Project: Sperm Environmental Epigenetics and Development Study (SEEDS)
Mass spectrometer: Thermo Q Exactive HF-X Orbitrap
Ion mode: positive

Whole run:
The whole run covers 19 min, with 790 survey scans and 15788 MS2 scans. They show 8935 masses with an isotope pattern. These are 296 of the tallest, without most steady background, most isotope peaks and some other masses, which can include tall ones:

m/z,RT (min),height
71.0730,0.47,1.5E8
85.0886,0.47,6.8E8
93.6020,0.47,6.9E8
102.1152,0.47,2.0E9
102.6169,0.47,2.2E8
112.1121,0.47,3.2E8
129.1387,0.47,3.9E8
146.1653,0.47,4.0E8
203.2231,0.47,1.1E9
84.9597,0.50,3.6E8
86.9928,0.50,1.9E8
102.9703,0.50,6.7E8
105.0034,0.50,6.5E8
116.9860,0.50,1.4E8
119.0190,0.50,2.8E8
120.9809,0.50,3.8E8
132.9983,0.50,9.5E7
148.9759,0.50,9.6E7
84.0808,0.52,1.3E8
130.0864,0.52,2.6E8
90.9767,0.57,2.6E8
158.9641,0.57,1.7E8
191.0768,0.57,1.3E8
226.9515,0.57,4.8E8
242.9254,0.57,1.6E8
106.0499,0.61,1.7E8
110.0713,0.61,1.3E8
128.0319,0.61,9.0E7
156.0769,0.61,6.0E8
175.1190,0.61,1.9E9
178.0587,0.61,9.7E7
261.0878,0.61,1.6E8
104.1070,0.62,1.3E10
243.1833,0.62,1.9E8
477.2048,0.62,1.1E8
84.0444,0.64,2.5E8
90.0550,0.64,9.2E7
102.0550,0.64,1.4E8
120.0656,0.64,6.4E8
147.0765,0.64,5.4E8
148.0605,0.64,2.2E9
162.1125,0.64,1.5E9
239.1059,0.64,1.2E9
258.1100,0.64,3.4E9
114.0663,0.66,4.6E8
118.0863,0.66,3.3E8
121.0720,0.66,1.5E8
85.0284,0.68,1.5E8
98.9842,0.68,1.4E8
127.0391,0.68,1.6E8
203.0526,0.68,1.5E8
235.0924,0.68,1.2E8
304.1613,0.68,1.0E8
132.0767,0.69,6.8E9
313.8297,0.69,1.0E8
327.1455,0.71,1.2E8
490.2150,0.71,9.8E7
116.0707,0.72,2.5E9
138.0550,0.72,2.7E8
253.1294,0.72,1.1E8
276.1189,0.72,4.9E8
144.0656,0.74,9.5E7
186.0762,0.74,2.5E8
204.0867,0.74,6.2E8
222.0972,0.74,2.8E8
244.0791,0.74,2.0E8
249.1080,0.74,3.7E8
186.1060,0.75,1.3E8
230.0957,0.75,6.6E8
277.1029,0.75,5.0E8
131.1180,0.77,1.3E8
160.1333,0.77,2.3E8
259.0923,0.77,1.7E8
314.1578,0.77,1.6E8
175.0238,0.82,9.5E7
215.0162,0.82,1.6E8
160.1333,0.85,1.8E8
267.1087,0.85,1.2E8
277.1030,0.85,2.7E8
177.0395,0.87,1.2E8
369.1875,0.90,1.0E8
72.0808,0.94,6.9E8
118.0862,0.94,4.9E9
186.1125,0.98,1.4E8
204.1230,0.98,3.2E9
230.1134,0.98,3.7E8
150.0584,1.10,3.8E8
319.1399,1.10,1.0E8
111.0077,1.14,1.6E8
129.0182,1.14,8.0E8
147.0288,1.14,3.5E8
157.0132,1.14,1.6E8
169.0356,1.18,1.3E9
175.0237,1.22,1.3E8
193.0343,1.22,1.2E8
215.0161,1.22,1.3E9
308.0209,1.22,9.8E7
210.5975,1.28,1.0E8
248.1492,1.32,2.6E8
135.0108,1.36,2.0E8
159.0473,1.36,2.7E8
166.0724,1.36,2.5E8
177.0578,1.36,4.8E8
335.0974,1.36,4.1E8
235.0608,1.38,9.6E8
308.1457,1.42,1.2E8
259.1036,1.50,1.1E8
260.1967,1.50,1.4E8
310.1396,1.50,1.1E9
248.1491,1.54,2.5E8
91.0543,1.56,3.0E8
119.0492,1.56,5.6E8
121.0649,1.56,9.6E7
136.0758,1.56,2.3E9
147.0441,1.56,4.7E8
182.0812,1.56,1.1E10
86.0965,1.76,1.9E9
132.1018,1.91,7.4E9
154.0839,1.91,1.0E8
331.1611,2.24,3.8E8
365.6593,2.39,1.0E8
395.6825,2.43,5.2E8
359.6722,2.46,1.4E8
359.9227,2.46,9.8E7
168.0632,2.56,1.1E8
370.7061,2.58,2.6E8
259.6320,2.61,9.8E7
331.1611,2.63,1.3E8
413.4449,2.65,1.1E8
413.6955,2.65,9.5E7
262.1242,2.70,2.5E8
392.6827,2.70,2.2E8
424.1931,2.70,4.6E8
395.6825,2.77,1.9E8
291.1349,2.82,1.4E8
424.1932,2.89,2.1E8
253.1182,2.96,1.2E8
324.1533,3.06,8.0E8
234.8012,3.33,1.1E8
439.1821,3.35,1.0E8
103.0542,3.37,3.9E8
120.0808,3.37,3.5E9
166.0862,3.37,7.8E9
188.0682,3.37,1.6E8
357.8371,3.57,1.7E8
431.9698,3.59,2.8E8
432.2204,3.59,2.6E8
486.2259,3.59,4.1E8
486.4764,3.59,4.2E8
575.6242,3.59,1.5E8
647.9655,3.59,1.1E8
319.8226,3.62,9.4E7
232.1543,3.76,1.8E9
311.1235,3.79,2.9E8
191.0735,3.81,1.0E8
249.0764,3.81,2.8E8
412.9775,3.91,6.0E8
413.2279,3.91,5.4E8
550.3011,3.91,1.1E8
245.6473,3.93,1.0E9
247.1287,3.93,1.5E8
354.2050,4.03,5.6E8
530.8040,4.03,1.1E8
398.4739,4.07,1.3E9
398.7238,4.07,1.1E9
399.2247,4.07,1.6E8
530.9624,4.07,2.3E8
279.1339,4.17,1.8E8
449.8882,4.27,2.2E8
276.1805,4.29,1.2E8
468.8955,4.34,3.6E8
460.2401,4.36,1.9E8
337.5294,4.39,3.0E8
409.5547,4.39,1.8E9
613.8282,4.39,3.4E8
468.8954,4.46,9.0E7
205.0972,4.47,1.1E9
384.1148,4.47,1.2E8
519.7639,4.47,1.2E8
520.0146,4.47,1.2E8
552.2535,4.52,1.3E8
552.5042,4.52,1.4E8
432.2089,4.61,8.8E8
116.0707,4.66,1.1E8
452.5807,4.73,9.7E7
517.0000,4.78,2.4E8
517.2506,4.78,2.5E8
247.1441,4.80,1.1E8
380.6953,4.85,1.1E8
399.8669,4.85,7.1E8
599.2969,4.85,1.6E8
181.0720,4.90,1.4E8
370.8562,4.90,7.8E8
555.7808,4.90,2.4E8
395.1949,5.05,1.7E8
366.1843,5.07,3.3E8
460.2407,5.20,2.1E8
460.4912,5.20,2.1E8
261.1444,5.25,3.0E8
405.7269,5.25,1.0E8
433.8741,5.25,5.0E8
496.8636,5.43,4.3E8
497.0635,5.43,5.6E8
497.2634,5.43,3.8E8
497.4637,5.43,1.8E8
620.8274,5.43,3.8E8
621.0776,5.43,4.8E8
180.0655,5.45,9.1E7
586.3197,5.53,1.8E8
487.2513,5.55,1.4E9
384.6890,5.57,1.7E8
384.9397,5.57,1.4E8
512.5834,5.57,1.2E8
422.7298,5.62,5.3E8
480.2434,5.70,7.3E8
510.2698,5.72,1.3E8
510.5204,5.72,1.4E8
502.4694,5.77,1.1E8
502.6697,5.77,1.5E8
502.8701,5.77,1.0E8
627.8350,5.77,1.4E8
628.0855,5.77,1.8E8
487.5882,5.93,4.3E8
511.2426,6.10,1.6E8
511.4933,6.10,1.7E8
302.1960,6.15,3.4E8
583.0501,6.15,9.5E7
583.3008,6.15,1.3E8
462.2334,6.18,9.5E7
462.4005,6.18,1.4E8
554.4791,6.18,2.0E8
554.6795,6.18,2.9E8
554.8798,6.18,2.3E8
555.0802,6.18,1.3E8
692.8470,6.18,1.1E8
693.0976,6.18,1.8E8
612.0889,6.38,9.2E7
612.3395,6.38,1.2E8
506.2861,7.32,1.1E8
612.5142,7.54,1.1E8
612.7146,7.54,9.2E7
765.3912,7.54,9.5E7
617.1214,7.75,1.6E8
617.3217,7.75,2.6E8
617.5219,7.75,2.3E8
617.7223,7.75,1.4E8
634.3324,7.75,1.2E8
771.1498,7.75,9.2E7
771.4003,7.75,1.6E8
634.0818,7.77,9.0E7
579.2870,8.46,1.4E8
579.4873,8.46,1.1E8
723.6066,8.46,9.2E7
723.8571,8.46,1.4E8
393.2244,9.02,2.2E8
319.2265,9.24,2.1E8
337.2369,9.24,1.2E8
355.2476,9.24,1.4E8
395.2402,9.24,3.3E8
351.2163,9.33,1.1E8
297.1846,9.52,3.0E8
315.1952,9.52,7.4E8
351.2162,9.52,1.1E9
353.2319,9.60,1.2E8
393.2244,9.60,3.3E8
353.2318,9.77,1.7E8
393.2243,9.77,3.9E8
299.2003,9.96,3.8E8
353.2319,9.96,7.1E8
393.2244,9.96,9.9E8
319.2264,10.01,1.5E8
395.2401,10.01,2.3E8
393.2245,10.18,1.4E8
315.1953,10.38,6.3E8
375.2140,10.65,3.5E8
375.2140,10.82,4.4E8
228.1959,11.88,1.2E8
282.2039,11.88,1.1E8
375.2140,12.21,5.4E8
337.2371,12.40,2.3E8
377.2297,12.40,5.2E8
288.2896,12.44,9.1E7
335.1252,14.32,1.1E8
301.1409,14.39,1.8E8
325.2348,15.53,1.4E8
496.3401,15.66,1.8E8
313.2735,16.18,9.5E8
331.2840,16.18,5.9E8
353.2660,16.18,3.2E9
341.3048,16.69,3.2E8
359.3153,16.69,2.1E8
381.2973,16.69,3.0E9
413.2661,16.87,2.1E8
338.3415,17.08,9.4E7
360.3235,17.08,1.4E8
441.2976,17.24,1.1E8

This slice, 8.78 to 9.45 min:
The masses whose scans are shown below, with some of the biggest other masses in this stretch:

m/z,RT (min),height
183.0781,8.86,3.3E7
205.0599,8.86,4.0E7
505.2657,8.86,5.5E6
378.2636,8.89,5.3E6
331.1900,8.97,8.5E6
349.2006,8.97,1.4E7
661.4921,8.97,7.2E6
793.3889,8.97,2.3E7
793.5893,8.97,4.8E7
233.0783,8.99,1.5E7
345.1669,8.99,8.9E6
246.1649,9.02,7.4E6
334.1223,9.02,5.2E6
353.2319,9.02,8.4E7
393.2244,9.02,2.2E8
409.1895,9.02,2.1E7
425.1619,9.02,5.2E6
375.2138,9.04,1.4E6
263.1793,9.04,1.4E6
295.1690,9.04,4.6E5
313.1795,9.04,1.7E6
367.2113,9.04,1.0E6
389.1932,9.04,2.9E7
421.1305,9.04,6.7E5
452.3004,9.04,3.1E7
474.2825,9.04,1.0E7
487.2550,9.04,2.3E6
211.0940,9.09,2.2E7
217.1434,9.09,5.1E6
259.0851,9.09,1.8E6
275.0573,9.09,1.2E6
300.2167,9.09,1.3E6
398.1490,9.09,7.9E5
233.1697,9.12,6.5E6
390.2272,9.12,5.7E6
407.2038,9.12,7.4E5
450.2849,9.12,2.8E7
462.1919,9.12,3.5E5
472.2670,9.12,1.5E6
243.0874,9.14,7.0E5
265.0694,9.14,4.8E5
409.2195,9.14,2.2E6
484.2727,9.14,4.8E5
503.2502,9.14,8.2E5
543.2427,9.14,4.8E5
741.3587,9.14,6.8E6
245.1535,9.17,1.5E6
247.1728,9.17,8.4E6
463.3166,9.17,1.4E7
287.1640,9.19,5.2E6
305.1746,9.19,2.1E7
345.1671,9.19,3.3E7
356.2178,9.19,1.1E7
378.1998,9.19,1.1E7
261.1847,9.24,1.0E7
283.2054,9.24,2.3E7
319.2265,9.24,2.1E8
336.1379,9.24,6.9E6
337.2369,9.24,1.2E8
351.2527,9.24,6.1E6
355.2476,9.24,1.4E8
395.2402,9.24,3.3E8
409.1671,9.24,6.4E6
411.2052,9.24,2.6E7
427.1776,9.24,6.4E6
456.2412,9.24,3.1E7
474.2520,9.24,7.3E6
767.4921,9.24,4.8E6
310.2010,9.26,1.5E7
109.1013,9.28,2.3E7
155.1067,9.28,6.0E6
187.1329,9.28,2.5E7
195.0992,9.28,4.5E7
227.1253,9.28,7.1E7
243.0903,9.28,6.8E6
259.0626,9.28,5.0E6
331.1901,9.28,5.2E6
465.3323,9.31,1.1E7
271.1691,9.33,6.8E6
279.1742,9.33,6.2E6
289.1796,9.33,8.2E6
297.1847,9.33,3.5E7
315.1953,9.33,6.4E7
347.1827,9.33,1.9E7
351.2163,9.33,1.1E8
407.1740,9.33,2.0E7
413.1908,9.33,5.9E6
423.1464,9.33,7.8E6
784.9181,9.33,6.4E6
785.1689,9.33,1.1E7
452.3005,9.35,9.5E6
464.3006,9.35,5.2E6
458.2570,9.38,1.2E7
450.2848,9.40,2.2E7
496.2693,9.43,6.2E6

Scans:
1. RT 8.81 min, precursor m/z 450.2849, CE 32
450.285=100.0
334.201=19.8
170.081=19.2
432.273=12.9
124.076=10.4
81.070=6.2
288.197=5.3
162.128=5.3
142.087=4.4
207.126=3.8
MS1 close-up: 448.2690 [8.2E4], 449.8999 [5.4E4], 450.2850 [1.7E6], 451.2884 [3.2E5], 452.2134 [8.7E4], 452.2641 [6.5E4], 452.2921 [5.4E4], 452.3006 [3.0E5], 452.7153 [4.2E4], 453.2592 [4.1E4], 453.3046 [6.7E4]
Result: Composition C25H40NO6+; not identified further. Confidence 0.98.
Peaks: 81.070 = C6H9+; 124.076 = C7H10NO+; 142.087 = C7H12NO2+; 162.128 = C11H16N+; 170.081 = C8H12NO3+; 207.126 = C12H17NO2+•; 288.197 = C18H26NO2+ (loss of C7H14O4); 334.201 = C19H28NO4+ (loss of C6H12O2); 432.273 = C25H38NO5+ (loss of H2O); 450.285 = C25H40NO6+ (precursor)

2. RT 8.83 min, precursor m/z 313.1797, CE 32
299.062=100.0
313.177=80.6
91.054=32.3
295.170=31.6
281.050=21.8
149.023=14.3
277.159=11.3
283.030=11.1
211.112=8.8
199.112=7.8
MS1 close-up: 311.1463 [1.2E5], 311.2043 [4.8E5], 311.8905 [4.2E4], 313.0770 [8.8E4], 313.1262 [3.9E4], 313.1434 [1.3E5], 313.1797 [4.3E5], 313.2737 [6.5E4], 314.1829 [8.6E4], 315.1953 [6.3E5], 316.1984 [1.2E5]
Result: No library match. Formula: undetermined. Mass differences fit H2O to 295.170, 2 H2O to 277.159. By mass alone: 91.054 C7H7+. Often a marker: 91.054 (benzyl or tropylium); isomers are possible.

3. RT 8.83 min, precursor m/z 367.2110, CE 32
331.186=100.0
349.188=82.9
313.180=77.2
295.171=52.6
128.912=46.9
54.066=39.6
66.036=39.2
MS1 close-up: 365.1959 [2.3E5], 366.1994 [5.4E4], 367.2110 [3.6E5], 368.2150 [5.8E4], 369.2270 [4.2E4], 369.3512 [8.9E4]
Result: Likely formula C20H30O6 ([M+H]+, ion C20H31O6+).

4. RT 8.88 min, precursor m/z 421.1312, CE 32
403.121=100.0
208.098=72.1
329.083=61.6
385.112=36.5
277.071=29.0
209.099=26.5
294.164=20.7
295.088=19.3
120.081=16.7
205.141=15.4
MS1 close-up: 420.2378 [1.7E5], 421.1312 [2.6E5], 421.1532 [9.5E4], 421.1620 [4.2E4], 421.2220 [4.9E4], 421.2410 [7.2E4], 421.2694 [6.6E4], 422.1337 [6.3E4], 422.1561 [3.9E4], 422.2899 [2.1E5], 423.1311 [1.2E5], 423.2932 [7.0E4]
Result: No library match. Formula: undetermined. Mass differences fit H2O to 403.121. By mass alone: 120.081 C8H10N+. Often a marker: 120.081 (phenylalanine immonium); isomers are possible. The spectrum may be mixed.

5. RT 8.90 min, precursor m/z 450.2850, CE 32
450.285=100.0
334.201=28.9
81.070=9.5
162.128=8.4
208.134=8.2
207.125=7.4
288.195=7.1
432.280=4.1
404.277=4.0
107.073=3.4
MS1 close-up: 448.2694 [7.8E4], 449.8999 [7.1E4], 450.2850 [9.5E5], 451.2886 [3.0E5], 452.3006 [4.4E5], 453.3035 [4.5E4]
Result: Tentative composition C25H40NO6+. Confidence 0.83.
Peaks: 81.070 = C6H9+; 107.073 = C7H9N+•; 162.128 = C11H16N+; 207.125 = C12H17NO2+•; 208.134 = C12H18NO2+; 288.195 = C18H26NO2+ (loss of C7H14O4); 334.201 = C19H28NO4+ (loss of C6H12O2); 450.285 = C25H40NO6+ (precursor)

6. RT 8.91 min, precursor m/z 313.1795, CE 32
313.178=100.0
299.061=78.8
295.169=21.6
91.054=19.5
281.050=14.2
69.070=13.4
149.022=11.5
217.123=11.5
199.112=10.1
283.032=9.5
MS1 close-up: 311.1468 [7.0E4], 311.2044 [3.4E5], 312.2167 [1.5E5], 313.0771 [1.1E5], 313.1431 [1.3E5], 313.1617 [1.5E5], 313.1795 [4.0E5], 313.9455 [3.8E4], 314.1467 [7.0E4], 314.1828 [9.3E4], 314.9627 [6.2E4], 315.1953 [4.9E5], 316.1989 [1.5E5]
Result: Appears at about the same time as scan 3, whose fragments include this mass, so it may be a piece formed before the scan. Without that clue: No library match. Formula: undetermined. Mass differences fit H2O to 295.169. By mass alone: 91.054 C7H7+, 69.070 C5H9+. Often a marker: 91.054 (benzyl or tropylium); isomers are possible.

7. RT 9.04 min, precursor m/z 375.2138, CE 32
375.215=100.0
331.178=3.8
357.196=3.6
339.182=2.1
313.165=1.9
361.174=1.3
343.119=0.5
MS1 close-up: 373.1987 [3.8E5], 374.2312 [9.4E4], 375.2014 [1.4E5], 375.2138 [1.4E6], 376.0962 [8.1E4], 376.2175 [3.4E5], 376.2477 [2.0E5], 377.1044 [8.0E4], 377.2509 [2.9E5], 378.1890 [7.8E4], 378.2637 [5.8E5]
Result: Tentative composition C20H32NaO5+. This ion alone may not settle the call.

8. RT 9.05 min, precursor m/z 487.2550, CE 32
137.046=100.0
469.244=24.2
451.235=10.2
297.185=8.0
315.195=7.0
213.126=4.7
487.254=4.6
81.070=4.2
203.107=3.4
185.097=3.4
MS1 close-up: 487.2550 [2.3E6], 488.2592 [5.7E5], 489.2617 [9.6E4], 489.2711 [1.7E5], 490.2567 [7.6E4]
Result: Likely formula C25H34N4O6 ([M+H]+, ion C25H35N4O6+). Confidence 0.81.
Peaks: 81.070 = C6H9+; 137.046 = C5H5N4O+; 297.185 = C20H25O2+ (loss of C5H10N4O4); 315.195 = C20H27O3+ (loss of C5H8N4O3); 451.235 = C25H31N4O4+ (loss of 2 H2O); 469.244 = C25H33N4O5+ (loss of H2O); 487.254 = C25H35N4O6+ (precursor)

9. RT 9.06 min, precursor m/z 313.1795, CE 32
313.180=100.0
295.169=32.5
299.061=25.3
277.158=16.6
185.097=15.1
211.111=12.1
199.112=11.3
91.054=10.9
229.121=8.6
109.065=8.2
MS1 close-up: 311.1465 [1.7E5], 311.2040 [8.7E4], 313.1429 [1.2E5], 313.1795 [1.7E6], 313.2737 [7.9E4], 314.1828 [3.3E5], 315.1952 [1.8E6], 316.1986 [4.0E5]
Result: This mass peaks at the same time as that of scan 3, which has this ion among its fragments, so it may be a piece formed before the scan. From this scan alone: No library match. Formula: undetermined. Mass differences fit H2O to 295.169, 2 H2O to 277.158. By mass alone: 109.065 C7H9O+, 91.054 C7H7+. Often a marker: 91.054 (benzyl or tropylium); isomers are possible.

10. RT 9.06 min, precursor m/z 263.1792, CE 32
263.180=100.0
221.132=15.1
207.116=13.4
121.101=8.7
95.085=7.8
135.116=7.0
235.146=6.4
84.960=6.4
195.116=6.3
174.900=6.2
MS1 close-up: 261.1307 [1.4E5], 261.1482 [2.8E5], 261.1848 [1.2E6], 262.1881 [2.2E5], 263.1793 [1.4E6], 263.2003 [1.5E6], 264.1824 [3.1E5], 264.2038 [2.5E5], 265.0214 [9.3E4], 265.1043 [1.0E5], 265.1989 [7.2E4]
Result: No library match. Formula: undetermined. Mass differences fit C3H6 to 221.132, C5H8 to 195.116. The spectrum may be mixed.

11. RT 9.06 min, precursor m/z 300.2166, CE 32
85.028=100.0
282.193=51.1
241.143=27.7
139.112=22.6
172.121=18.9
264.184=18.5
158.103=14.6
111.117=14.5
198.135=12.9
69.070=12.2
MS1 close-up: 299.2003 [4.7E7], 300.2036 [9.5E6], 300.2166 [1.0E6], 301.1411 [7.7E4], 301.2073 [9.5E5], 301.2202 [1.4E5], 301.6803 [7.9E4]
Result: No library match. Formula: undetermined. By mass alone: 139.112 C9H15O+, 111.117 C8H15+, 85.028 C4H5O2+, 69.070 C5H9+. The spectrum may be mixed.

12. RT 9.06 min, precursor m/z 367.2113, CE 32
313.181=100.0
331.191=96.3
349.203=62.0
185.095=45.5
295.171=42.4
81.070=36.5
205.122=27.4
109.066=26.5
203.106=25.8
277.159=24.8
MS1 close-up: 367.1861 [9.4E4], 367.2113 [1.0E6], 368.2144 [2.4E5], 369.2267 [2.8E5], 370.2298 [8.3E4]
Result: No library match. Formula: undetermined. Mass differences fit 2 H2O to 331.191, 3 H2O to 313.181. By mass alone: 81.070 C6H9+.

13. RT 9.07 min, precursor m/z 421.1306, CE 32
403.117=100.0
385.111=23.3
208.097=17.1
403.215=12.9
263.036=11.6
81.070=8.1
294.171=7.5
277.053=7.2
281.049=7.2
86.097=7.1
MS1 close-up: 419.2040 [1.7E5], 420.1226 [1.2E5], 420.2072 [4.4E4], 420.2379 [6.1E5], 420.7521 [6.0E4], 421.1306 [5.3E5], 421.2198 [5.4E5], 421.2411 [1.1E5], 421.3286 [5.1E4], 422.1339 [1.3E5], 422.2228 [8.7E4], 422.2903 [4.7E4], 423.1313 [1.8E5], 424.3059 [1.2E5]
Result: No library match. Formula: undetermined. By mass alone: 86.097 C5H12N+, 81.070 C6H9+. The spectrum may be mixed.

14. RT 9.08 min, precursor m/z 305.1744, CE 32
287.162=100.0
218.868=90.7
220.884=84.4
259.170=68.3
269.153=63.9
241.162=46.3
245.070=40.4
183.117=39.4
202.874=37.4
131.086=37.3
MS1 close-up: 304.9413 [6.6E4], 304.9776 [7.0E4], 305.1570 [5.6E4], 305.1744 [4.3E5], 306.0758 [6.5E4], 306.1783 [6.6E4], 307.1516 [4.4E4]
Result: Composition C18H25O4+; not identified further. Confidence 1.00.
Peaks: 131.086 = C10H11+ (loss of C8H14O4); 183.117 = C14H15+ (loss of C4H10O4); 259.170 = C17H23O2+ (loss of CH2O2); 269.153 = C18H21O2+ (loss of 2 H2O)

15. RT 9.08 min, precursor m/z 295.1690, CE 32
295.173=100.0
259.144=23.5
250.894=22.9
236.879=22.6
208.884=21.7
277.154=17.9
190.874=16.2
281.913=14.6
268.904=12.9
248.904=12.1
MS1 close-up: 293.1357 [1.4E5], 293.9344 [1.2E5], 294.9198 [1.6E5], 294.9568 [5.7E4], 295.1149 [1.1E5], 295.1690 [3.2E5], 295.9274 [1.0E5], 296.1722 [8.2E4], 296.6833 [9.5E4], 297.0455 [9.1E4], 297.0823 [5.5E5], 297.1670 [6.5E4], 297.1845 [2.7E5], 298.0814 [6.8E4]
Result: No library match. Formula: undetermined. The spectrum may be mixed.

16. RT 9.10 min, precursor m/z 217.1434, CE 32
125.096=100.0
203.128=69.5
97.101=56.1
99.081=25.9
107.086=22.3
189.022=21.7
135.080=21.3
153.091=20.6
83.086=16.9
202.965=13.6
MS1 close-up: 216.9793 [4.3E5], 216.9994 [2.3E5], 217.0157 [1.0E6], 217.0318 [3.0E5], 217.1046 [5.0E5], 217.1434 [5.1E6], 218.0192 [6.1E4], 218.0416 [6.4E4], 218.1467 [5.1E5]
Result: Tentatively Dimethyl azelate, COC(=O)CCCCCCCC(=O)OC (C11H20O4, [M+H]+). Confidence 0.60.
Ranked candidates for C11H20O4 [M+H]+: Dimethyl azelate, COC(=O)CCCCCCCC(=O)OC 60%; 10-Methoxy-10-oxodecanoic acid, COC(=O)CCCCCCCCC(=O)O 4%; other 36%
Peaks: 83.086 = C6H11+ (loss of C5H10O4); 97.101 = C7H13+ (loss of C4H8O4); 99.081 = C6H11O+ (loss of C5H10O3); 107.086 = C8H11+; 125.096 = C8H13O+ (loss of C3H8O3); 135.080 = C9H11O+; 153.091 = C9H13O2+; 203.128 = C10H19O4+ (loss of CH2)

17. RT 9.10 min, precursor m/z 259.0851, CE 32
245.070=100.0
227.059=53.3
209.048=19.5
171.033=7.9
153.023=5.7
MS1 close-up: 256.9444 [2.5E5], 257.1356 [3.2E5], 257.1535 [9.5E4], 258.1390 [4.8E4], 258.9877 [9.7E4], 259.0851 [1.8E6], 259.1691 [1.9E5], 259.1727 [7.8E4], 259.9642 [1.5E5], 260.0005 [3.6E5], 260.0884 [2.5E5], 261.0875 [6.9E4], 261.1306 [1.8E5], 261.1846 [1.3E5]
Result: Likely metal adduct ion. Confidence 0.89.

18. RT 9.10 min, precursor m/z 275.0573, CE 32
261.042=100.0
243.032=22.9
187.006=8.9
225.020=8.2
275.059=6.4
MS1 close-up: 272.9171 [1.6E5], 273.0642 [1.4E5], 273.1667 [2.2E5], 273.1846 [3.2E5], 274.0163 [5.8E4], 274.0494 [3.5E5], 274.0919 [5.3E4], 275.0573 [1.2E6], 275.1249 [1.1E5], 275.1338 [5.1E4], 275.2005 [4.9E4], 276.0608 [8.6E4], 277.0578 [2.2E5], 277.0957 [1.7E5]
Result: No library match. Tentative formulas, best first: C10H12N4NaO2S+, score 0.14. Mass differences fit CH4O to 243.032.

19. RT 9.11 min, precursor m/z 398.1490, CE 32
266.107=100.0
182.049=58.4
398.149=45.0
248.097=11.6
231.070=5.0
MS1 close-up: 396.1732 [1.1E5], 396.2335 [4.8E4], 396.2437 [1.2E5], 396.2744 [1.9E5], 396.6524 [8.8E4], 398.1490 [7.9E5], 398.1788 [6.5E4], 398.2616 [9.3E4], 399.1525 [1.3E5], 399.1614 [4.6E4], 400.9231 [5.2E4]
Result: [M+H]+ of C16H23N5O5S, probably 2-Methylthioribosyl-trans-zeatin, CSc1nc(NCC=C(C)CO)c2ncn(C3OC(CO)C(O)C3O)c2n1. Confidence 0.71.
Ranked candidates for C16H23N5O5S [M+H]+: 2-Methylthioribosyl-trans-zeatin, CSc1nc(NCC=C(C)CO)c2ncn(C3OC(CO)C(O)C3O)c2n1 71%; other 29%
Peaks: 182.049 = C6H8N5S+; 248.097 = C11H14N5S+ (loss of C5H10O5); 266.107 = C11H16N5OS+ (piece *n1cnc2c(NCC=C(C)CO)nc(SC)nc21); 398.149 = C16H24N5O5S+ (precursor)

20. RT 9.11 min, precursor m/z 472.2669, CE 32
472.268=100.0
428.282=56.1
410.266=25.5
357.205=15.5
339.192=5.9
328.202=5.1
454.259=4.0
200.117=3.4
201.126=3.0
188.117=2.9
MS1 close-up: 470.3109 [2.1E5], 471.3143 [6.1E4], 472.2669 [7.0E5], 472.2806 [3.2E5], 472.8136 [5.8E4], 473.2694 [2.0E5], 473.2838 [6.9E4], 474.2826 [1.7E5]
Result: Composition C25H39NNaO6+; not identified further. This ion alone may not settle the call.

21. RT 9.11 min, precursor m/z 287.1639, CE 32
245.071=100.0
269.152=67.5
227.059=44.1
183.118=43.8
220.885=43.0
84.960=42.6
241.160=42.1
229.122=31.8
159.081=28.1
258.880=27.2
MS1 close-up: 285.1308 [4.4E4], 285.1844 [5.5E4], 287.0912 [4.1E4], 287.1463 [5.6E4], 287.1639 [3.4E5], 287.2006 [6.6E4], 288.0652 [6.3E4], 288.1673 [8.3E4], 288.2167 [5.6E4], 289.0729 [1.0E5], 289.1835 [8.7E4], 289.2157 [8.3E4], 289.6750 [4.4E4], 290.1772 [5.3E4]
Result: Composition C18H23O3+; not identified further.

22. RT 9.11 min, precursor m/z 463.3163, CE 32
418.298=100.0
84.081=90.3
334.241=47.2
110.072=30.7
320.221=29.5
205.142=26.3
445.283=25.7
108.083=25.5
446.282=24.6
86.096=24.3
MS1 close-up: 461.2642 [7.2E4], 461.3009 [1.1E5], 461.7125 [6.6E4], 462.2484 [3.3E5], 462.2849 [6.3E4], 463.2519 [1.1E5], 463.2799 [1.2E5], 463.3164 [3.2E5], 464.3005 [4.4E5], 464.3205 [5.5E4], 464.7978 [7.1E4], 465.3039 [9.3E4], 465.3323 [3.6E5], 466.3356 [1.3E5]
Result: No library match. Formula: undetermined. By mass alone: 86.096 C5H12N+, 84.081 C5H10N+. Often a marker: 86.096 (leucine or isoleucine immonium), 84.081 (lysine or pipecolate immonium); isomers are possible.

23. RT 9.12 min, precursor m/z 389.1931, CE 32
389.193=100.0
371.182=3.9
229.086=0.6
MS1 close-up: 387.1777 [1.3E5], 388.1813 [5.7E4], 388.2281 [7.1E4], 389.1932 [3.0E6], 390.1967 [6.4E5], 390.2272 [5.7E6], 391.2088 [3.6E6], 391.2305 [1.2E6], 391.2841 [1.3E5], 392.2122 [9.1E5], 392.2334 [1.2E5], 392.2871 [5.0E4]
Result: This mass peaks at the same time as that of scan 3, and together they fit one molecule, C20H30O6, as [M+H]+ there and [M+Na]+ here. That would make the ion C20H30NaO6+.

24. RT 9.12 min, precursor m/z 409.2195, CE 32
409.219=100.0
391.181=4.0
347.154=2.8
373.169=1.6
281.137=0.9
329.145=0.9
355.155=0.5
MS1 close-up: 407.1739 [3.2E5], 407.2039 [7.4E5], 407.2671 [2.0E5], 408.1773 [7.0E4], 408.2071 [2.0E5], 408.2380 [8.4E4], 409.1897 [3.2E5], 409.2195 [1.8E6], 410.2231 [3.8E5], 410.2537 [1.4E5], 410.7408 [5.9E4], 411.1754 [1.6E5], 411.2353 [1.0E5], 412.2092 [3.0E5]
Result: Tentative composition C20H34NaO7+. This ion alone may not settle the call.

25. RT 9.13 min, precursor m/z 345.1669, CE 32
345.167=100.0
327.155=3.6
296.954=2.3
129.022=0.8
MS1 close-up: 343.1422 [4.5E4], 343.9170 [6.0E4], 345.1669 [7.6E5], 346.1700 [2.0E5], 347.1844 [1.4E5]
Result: Composition C18H26NaO5+; not identified further. A better scan would help confirm this.

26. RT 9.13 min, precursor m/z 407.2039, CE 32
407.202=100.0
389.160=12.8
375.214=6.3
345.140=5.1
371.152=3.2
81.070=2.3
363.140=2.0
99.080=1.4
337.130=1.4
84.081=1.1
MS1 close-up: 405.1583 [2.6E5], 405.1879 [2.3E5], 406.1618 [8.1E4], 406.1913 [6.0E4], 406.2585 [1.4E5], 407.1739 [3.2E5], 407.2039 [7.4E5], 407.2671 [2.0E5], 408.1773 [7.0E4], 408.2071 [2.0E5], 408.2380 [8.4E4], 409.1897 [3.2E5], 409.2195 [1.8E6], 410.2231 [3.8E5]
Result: Tentative composition C20H32NaO7+. This ion alone may not settle the call.

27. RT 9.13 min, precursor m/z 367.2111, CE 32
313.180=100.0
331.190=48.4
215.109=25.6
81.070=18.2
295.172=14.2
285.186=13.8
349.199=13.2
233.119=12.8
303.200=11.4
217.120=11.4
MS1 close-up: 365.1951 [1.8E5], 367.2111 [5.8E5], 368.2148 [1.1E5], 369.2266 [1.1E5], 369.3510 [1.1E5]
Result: Composition C20H31O6+; not identified further. A better scan would help confirm this. Confidence 0.95.
Peaks: 81.070 = C6H9+; 313.180 = C20H25O3+ (loss of 3 H2O); 331.190 = C20H27O4+ (loss of 2 H2O)

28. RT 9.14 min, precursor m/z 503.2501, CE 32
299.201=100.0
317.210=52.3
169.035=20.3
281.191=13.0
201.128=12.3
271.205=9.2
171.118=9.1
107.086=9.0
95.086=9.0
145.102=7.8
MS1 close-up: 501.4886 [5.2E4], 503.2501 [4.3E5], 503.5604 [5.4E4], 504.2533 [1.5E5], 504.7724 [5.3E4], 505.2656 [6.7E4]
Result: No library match. Formula: undetermined. By mass alone: 107.086 C8H11+, 95.086 C7H11+.

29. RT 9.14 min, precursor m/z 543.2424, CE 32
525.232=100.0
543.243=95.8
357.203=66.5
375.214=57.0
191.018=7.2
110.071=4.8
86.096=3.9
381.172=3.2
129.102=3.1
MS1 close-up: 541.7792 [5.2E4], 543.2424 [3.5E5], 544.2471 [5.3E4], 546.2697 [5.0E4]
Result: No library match. Tentative formulas, best first: C25H36N4NaO8+, score 0.54. If right, neutral C25H36N4O8, [M+Na]+. If C25H36N4NaO8+: peaks explained: 525.232 C25H34N4NaO7+, 110.071 C5H8N3+. Mass differences fit H2O to 525.232.

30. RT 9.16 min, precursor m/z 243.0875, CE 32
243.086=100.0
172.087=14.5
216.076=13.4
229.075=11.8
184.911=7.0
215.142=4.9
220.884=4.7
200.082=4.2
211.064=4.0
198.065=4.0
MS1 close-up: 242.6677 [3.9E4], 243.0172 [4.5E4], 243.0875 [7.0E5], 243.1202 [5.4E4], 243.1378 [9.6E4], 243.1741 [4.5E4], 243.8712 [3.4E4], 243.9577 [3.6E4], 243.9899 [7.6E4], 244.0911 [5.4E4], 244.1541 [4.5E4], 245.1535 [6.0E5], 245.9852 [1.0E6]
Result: Tentatively lumichrome, Cc1cc2nc3[nH]c(=O)[nH]c(=O)c3nc2cc1C (C12H10N4O2, [M+H]+).

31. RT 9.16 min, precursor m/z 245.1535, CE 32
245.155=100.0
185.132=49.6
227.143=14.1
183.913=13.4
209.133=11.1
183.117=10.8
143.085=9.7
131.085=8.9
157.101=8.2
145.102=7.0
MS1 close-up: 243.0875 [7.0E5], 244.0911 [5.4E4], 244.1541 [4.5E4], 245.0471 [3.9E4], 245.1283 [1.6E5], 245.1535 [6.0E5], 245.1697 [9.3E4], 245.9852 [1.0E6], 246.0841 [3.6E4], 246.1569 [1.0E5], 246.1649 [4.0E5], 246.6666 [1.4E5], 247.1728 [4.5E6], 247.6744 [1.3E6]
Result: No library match. Formula: undetermined. Mass differences fit H2O to 227.143, 2 H2O to 209.133, C2H4O2 to 185.132. By mass alone: 157.101 C12H13+, 145.102 C11H13+, 143.085 C11H11+, 131.085 C10H11+.

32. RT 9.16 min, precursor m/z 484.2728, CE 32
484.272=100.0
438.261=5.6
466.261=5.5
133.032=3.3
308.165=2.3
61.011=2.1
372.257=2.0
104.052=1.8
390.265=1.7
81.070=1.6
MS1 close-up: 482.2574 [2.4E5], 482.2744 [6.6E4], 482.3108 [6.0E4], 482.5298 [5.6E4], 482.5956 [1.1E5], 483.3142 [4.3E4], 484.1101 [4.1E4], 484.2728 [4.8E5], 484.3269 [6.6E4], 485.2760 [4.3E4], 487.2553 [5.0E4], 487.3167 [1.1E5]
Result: Tentative composition C25H42NO6S+. A better scan would help confirm this.

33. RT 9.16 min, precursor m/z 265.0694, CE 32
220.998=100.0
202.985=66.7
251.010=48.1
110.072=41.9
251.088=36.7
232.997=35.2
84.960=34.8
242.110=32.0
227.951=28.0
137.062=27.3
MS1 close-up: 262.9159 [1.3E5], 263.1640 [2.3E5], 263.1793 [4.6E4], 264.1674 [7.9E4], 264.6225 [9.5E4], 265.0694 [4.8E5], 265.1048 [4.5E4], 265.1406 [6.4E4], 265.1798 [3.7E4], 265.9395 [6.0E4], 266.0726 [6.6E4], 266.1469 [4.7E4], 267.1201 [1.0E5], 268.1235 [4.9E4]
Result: Elutes with scan 30, and together they fit one molecule, C12H10N4O2, as [M+H]+ there and [M+Na]+ here. That would make the ion C12H10N4NaO2+.

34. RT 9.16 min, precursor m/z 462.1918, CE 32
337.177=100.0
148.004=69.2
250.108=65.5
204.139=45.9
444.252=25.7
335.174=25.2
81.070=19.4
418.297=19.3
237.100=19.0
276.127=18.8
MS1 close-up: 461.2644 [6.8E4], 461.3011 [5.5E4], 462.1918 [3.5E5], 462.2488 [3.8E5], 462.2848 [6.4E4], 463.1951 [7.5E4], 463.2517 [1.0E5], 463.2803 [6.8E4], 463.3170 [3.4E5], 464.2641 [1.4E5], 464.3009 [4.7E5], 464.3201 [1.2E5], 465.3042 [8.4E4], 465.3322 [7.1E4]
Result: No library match. Tentative formulas, best first: C25H30ClN3NaO2+, score 0.21. By mass alone: 81.070 C6H9+. The spectrum may be mixed.

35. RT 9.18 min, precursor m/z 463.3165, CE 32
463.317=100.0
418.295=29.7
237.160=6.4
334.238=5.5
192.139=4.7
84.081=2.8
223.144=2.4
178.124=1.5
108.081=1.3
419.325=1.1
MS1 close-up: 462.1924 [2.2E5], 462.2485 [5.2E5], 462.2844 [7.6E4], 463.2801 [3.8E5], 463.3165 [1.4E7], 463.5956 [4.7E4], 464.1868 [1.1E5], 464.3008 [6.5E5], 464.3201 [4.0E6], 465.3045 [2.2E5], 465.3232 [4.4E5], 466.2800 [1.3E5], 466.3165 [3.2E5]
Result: Tentative composition C26H43N2O5+. Confidence 0.75.
Peaks: 84.081 = C5H10N+; 108.081 = C7H10N+; 178.124 = C11H16NO+; 192.139 = C12H18NO+; 223.144 = C12H19N2O2+; 237.160 = C13H21N2O2+; 334.238 = C20H32NO3+ (loss of C6H11NO2); 418.295 = C25H40NO4+ (loss of CH3NO); 463.317 = C26H43N2O5+ (precursor)

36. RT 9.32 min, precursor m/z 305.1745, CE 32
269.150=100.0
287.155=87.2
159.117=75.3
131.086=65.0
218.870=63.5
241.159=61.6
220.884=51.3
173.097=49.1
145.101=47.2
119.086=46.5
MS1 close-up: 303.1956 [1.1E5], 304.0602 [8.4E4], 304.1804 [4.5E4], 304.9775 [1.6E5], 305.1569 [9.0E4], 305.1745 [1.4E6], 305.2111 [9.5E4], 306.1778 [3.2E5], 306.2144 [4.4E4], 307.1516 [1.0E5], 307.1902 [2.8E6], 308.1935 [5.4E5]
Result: Composition C18H25O4+; not identified further. Confidence 1.00.
Peaks: 119.086 = C9H11+ (loss of C9H14O4); 131.086 = C10H11+ (loss of C8H14O4); 145.101 = C11H13+ (loss of C7H12O4); 159.117 = C12H15+ (loss of C6H10O4); 173.097 = C12H13O+ (loss of C6H12O3); 241.159 = C17H21O+ (loss of CH2O2 + H2O)

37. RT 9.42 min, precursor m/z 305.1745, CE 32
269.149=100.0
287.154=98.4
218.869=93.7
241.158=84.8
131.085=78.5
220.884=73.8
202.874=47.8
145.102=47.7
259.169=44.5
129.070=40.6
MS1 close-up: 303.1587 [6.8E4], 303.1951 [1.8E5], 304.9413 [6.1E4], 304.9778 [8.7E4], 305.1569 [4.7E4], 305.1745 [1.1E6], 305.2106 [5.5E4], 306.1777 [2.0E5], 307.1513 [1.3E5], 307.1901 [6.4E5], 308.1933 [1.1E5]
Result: Composition C18H25O4+; not identified further. Confidence 1.00.
Peaks: 129.070 = C10H9+ (loss of C8H16O4); 131.085 = C10H11+ (loss of C8H14O4); 145.102 = C11H13+ (loss of C7H12O4); 241.158 = C17H21O+ (loss of CH2O2 + H2O); 259.169 = C17H23O2+ (loss of CH2O2)

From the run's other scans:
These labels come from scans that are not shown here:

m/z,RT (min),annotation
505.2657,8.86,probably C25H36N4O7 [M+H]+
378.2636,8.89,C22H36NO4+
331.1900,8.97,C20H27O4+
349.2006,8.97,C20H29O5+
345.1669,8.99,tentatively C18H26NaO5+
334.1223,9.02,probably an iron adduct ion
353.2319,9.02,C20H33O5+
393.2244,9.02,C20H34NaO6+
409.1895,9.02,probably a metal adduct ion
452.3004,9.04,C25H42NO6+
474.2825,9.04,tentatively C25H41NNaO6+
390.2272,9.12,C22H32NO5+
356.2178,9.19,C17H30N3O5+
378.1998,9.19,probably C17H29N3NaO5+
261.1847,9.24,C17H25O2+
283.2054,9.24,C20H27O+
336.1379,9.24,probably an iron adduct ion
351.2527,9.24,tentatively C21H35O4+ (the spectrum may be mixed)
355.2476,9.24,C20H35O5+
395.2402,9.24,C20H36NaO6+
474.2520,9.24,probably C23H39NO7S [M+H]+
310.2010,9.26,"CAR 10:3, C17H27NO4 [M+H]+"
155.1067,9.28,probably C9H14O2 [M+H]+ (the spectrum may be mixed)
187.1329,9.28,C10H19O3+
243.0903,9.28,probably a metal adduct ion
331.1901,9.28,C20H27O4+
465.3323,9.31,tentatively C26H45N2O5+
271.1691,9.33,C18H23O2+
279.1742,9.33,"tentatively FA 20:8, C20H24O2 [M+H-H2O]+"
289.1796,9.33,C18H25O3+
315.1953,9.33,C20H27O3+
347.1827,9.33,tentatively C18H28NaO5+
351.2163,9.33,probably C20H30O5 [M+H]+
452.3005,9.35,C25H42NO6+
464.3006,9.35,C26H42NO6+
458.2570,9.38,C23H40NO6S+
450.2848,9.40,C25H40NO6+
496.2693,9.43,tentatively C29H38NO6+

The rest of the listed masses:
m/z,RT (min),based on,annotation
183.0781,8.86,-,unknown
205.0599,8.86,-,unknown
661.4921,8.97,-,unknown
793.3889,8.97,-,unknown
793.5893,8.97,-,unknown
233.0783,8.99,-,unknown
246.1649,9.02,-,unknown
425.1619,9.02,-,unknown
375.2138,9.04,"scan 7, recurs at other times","tentatively C20H32NaO5+ (perhaps background, or a peak's tail)"
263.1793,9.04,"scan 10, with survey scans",probably an isotope peak of 261.1848
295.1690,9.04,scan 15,unknown
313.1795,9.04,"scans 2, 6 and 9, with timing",probably an in-source fragment of the molecule that gives 367.2113 (C20H30O6)
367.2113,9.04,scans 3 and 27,probably C20H30O6 [M+H]+
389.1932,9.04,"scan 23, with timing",probably [M+Na]+ of the molecule that gives 367.2113 (C20H30O6)
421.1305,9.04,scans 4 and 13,unknown
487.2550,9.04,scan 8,probably C25H34N4O6 [M+H]+
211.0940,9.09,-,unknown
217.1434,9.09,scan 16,"tentatively Dimethyl azelate, C11H20O4 [M+H]+"
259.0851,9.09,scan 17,probably a metal adduct ion
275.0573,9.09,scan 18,unknown
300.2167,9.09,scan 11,unknown
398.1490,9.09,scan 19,"likely 2-Methylthioribosyl-trans-zeatin, C16H23N5O5S [M+H]+"
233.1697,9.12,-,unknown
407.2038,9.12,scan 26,tentatively C20H32NaO7+
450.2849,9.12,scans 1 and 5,C25H40NO6+
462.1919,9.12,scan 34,unknown
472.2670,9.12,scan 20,probably C25H39NNaO6+
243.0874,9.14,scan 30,"tentatively lumichrome, C12H10N4O2 [M+H]+"
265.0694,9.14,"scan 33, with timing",probably [M+Na]+ of the molecule that gives 243.0874 (tentatively lumichrome)
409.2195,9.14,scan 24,tentatively C20H34NaO7+
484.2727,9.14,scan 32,tentatively C25H42NO6S+
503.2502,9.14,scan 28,unknown
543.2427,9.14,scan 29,unknown
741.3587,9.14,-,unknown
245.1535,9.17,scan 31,unknown
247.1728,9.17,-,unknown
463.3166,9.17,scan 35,tentatively C26H43N2O5+
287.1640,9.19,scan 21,probably C18H23O3+
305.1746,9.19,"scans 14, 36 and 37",C18H25O4+
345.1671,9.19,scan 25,probably C18H26NaO5+
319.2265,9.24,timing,probably [M+H-2H2O]+ of the molecule that gives 355.2476 (C20H34O5)
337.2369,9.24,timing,probably [M+H-H2O]+ of the molecule that gives 355.2476 (C20H34O5)
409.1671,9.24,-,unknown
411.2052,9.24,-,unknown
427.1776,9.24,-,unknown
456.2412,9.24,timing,probably [M+H-H2O]+ of the molecule that gives 474.2520 (C23H39NO7S)
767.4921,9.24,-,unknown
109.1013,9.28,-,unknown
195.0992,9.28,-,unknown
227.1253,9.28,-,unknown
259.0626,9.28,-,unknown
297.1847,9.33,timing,probably [M+H]+ of the molecule that gives 279.1742 (tentatively FA 20:8)
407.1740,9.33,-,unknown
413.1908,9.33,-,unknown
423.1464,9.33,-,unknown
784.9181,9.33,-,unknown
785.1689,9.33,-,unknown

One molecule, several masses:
- At 9.04 min, 3 masses probably come from one molecule, C20H30O6: 367.2113 [M+H]+, 389.1932 [M+Na]+ and 313.1795 fragment.
- At 9.14 min, 2 masses probably come from one molecule, tentatively lumichrome (C12H10N4O2): 243.0874 [M+H]+ and 265.0694 [M+Na]+.
- At 9.24 min, 2 masses probably come from one molecule, C23H39NO7S: 474.2520 [M+H]+ and 456.2412 [M+H-H2O]+.
- At 9.24 min, 3 masses probably come from one molecule, C20H34O5: 355.2476 [M+H]+, 337.2369 [M+H-H2O]+ and 319.2265 [M+H-2H2O]+.
- At 9.33 min, 2 masses probably come from one molecule, tentatively FA 20:8 (C20H24O2): 279.1742 [M+H-H2O]+ and 297.1847 [M+H]+.